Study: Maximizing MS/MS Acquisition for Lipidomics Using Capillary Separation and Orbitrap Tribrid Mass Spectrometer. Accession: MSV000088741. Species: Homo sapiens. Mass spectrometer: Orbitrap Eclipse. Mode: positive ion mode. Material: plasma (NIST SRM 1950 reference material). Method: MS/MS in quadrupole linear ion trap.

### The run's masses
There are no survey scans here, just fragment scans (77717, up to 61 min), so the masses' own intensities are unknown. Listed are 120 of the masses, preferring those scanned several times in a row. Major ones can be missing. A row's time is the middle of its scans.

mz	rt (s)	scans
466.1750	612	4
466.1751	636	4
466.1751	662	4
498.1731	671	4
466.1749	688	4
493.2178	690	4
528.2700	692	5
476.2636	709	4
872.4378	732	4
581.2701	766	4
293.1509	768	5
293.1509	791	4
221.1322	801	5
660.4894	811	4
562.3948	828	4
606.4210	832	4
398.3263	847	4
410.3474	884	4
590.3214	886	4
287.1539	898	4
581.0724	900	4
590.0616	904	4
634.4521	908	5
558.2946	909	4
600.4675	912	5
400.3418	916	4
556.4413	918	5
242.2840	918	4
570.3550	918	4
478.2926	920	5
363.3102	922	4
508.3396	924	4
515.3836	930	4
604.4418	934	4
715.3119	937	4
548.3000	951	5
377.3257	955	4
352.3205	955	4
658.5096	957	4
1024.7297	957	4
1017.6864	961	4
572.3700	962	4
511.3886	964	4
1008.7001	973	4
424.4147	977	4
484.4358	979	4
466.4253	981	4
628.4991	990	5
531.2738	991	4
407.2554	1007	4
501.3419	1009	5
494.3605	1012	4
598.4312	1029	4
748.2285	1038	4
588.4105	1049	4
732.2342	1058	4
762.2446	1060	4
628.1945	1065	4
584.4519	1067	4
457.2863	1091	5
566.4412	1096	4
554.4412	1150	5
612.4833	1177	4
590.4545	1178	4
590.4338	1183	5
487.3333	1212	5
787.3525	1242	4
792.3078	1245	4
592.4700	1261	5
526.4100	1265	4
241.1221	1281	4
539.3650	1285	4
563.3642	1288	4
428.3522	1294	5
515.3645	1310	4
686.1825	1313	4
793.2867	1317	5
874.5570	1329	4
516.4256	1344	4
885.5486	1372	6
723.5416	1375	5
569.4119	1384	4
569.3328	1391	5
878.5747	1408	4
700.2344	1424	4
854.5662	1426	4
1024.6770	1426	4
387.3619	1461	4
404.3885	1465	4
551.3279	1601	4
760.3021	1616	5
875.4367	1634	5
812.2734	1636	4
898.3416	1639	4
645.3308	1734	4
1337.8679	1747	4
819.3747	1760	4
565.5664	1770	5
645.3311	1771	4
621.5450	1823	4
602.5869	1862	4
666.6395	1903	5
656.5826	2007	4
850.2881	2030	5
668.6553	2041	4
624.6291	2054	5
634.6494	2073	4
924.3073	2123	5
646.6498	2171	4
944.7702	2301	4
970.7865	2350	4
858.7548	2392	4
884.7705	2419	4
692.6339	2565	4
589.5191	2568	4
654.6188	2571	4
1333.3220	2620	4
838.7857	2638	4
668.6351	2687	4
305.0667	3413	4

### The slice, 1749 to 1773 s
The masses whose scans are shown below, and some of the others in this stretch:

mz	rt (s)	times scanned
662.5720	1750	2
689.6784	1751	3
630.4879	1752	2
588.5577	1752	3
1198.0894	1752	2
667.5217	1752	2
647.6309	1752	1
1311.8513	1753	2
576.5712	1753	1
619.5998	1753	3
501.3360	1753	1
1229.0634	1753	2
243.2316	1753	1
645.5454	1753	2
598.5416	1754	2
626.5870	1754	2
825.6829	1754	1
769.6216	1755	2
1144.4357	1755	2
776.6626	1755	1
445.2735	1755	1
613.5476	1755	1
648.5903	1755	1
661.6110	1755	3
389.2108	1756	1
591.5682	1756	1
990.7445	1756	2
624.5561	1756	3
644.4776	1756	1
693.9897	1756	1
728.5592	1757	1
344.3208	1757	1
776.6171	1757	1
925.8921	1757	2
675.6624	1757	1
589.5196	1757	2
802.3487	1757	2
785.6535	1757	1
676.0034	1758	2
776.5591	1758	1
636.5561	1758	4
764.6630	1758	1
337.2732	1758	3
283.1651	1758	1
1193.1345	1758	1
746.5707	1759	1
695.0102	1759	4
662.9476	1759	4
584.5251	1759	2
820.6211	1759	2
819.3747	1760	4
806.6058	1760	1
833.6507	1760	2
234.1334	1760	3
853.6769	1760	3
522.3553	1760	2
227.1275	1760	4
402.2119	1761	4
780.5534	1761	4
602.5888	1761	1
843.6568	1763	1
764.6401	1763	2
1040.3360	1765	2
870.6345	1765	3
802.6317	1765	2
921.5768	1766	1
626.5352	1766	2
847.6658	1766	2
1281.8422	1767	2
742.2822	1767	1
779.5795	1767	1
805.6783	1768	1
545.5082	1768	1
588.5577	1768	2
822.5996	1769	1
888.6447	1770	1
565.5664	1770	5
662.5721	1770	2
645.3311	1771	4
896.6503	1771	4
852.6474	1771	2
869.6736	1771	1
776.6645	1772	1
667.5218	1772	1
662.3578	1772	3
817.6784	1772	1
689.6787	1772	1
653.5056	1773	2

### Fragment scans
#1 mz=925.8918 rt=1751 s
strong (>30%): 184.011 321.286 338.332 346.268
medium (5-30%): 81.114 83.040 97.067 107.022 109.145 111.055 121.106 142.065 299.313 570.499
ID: Unknown.

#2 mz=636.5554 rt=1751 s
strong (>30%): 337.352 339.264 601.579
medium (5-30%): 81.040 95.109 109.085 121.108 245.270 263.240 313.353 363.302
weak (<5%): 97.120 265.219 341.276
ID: Composition C39H74NO5+; not identified further. This scan alone may not settle the call. Some main peaks are unassigned, so the spectrum may be mixed.

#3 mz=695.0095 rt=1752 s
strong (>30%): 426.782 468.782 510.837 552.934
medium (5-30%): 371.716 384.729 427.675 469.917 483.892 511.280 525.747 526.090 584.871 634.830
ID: Likely inorganic or metal-containing ion.

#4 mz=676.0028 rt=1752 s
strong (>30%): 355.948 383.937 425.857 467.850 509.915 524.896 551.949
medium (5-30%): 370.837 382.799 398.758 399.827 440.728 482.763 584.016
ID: Likely inorganic or metal-containing ion.

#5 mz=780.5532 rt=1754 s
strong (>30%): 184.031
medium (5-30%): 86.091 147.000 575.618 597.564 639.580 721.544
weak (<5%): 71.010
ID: Likely the lipid PC 36:5 (C44H78NO8P, [M+H]+).

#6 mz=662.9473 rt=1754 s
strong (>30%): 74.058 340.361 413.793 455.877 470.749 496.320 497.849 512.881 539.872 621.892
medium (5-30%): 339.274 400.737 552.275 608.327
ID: Likely inorganic or metal-containing ion. This scan alone may not settle the call.

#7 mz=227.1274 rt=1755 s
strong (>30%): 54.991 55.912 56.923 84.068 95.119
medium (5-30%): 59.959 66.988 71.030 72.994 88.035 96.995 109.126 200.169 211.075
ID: Tentative composition C12H19O4+. This scan alone may not settle the call. Some main peaks are unassigned, so the spectrum may be mixed.

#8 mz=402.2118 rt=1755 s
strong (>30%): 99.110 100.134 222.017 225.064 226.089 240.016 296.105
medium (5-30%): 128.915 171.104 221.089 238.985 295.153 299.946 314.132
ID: Likely siloxane background ion. This scan alone may not settle the call.

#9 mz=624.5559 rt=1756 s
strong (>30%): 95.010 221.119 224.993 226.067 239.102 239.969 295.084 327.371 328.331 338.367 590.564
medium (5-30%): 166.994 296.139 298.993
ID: Composition C38H74NO5+; not identified further. This scan alone may not settle the call. Some main peaks are unassigned, so the spectrum may be mixed.

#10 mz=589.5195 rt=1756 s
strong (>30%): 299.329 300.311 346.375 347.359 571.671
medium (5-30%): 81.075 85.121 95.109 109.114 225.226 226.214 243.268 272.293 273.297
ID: Tentative composition C38H69O4+. Some main peaks are unassigned, so the spectrum may be mixed.

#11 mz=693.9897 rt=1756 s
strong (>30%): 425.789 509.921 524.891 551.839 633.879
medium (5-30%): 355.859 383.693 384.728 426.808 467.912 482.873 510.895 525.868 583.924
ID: Likely inorganic or metal-containing ion.

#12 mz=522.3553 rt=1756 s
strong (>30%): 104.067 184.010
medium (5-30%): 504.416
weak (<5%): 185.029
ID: Tentative composition C26H53NO7P+. This scan alone may not settle the call. Some main peaks are unassigned, so the spectrum may be mixed.

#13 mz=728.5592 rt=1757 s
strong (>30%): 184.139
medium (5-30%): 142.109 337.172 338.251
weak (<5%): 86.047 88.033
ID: Tentative composition C41H79NO7P+. This ion alone may not settle the call.

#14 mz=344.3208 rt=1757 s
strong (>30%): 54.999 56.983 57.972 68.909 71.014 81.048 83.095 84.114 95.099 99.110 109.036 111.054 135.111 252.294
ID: No annotation.

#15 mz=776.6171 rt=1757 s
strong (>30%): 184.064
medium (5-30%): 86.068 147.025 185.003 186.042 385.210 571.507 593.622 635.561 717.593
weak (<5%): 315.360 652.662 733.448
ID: Tentative composition C43H87NO8P+.
Peaks:
  635.561: C40H75O5+
  593.622: C40H81O2+

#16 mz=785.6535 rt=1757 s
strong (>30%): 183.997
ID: Tentative composition C45H90N2O6P+. Some main peaks are unassigned, so the spectrum may be mixed.

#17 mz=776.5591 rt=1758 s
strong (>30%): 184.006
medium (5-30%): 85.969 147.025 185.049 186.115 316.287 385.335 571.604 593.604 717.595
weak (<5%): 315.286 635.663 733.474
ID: Tentative composition C45H79NO7P+. This scan alone may not settle the call.

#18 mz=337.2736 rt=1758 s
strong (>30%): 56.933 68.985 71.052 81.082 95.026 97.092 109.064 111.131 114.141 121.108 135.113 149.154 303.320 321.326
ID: Tentative composition C21H37O3+. Some main peaks are unassigned, so the spectrum may be mixed.

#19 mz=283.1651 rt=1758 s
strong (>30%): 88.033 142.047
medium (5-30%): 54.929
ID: Tentative composition C14H23N2O4+. This scan alone may not settle the call. Some main peaks are unassigned, so the spectrum may be mixed.

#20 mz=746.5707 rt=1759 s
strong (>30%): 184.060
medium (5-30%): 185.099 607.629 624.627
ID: Tentative composition C41H81NO8P+. This scan alone may not settle the call.
Peaks:
  184.060: C8H10NO4+

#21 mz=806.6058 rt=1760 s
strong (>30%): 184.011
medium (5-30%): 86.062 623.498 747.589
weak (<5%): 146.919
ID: Tentative composition C47H85NO7P+. Some main peaks are unassigned, so the spectrum may be mixed.

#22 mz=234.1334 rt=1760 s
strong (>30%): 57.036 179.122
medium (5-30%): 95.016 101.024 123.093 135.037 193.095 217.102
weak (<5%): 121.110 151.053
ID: Tentative composition C10H20NO5+. This scan alone may not settle the call. Some main peaks are unassigned, so the spectrum may be mixed.

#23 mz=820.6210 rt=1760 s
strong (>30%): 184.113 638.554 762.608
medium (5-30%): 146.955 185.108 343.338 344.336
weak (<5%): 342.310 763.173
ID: Composition C48H87NO7P+; not identified further. This scan alone may not settle the call.

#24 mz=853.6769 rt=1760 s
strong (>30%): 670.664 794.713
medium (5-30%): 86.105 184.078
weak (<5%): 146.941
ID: Composition C47H95N2NaO7P+; not identified further. This scan alone may not settle the call.

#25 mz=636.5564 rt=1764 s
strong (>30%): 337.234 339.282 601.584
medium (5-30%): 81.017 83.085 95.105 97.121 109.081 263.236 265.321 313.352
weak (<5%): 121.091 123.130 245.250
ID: Tentative composition C39H74NO5+. Some main peaks are unassigned, so the spectrum may be mixed.

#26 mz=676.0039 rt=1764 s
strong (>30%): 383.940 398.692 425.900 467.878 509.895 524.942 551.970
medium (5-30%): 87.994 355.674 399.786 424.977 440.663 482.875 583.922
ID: Likely inorganic or metal-containing ion.

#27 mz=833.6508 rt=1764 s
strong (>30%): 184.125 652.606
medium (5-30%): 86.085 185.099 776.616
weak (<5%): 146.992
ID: Ion C47H91N2NaO6P+, likely [M+Na]+ of C47H91N2O6P; structure open. This scan alone may not settle the call.

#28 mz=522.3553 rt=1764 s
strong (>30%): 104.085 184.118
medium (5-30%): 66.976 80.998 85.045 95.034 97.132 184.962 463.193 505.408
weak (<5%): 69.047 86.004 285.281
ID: Tentative composition C26H53NO7P+. Some main peaks are unassigned, so the spectrum may be mixed.

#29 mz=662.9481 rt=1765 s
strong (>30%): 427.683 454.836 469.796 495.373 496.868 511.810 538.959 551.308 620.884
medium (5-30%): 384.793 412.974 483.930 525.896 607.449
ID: Likely inorganic or metal-containing ion.

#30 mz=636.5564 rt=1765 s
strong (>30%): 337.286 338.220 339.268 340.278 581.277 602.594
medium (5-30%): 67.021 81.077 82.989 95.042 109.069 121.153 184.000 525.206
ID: Tentative composition C39H74NO5+.

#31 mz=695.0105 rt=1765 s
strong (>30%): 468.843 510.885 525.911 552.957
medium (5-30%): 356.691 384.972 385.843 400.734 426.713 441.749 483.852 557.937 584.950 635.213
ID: Likely inorganic or metal-containing ion.

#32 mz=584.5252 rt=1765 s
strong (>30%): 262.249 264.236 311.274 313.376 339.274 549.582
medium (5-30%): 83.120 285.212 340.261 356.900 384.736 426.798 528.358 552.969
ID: Tentative composition C35H70NO5+. This scan alone may not settle the call. Some main peaks are unassigned, so the spectrum may be mixed.

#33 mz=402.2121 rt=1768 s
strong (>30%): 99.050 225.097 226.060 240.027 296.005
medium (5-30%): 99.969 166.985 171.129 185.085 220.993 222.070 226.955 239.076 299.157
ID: Likely siloxane background ion. This scan alone may not settle the call.

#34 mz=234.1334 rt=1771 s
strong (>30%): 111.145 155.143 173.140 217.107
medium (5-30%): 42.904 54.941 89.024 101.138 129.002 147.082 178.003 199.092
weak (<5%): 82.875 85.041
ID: Tentative composition C10H20NO5+.
Peaks:
  217.107: C10H17O5+ (loss of NH3)
  89.024: C3H5O3+

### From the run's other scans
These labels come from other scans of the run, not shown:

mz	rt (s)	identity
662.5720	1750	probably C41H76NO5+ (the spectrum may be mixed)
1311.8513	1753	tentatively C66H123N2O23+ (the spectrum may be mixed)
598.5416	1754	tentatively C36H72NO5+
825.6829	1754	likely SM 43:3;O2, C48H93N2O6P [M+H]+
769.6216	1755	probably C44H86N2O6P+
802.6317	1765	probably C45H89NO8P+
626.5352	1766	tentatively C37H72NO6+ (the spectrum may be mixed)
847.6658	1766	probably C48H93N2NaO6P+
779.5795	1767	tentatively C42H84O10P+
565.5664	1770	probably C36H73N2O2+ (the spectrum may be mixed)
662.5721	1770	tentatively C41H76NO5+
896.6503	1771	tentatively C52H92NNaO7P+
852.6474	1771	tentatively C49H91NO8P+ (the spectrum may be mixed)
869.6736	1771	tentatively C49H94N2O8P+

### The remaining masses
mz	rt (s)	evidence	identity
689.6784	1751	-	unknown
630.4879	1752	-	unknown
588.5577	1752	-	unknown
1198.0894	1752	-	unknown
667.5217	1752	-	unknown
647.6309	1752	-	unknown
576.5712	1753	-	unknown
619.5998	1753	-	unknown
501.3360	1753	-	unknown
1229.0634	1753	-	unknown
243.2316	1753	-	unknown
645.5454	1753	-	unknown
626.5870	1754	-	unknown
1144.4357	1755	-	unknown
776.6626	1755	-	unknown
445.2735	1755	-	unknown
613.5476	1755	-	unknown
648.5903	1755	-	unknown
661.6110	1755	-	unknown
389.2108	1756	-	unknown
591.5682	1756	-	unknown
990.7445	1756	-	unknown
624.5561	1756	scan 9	probably C38H74NO5+ (the spectrum may be mixed)
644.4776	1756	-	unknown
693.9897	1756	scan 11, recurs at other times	probably an inorganic or metal-containing ion (perhaps background, or a peak's tail)
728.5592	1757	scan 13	tentatively C41H79NO7P+
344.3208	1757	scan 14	unknown
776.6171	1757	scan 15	tentatively C43H87NO8P+
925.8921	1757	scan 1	unknown
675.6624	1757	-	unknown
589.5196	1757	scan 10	tentatively C38H69O4+ (the spectrum may be mixed)
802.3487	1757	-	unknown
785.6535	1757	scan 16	tentatively C45H90N2O6P+ (the spectrum may be mixed)
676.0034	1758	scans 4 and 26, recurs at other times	probably an inorganic or metal-containing ion (perhaps background, or a peak's tail)
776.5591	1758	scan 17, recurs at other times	tentatively C45H79NO7P+ (perhaps background, or a peak's tail)
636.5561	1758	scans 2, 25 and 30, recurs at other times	probably C39H74NO5+ (the spectrum may be mixed) (perhaps background, or a peak's tail)
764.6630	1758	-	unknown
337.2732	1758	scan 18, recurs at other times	tentatively C21H37O3+ (the spectrum may be mixed) (perhaps background, or a peak's tail)
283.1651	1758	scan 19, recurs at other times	tentatively C14H23N2O4+ (the spectrum may be mixed) (perhaps background, or a peak's tail)
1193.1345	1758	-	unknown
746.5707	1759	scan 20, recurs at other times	tentatively C41H81NO8P+ (perhaps background, or a peak's tail)
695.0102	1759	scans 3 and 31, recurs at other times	probably an inorganic or metal-containing ion (perhaps background, or a peak's tail)
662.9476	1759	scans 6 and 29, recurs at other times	probably an inorganic or metal-containing ion (perhaps background, or a peak's tail)
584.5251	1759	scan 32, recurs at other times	tentatively C35H70NO5+ (the spectrum may be mixed) (perhaps background, or a peak's tail)
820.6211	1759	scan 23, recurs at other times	probably C48H87NO7P+ (perhaps background, or a peak's tail)
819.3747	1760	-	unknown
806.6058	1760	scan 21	tentatively C47H85NO7P+ (the spectrum may be mixed)
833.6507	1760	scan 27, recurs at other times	probably C47H91N2O6P [M+Na]+ (perhaps background, or a peak's tail)
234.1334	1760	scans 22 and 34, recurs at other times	tentatively C10H20NO5+ (the spectrum may be mixed) (perhaps background, or a peak's tail)
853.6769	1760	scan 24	probably C47H95N2NaO7P+
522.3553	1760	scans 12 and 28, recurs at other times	tentatively C26H53NO7P+ (the spectrum may be mixed) (perhaps background, or a peak's tail)
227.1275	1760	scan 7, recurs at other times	tentatively C12H19O4+ (the spectrum may be mixed) (perhaps background, or a peak's tail)
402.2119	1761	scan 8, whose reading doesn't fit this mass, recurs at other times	unknown (perhaps background, or a peak's tail)
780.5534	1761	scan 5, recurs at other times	likely PC 36:5, C44H78NO8P [M+H]+ (perhaps background, or a peak's tail)
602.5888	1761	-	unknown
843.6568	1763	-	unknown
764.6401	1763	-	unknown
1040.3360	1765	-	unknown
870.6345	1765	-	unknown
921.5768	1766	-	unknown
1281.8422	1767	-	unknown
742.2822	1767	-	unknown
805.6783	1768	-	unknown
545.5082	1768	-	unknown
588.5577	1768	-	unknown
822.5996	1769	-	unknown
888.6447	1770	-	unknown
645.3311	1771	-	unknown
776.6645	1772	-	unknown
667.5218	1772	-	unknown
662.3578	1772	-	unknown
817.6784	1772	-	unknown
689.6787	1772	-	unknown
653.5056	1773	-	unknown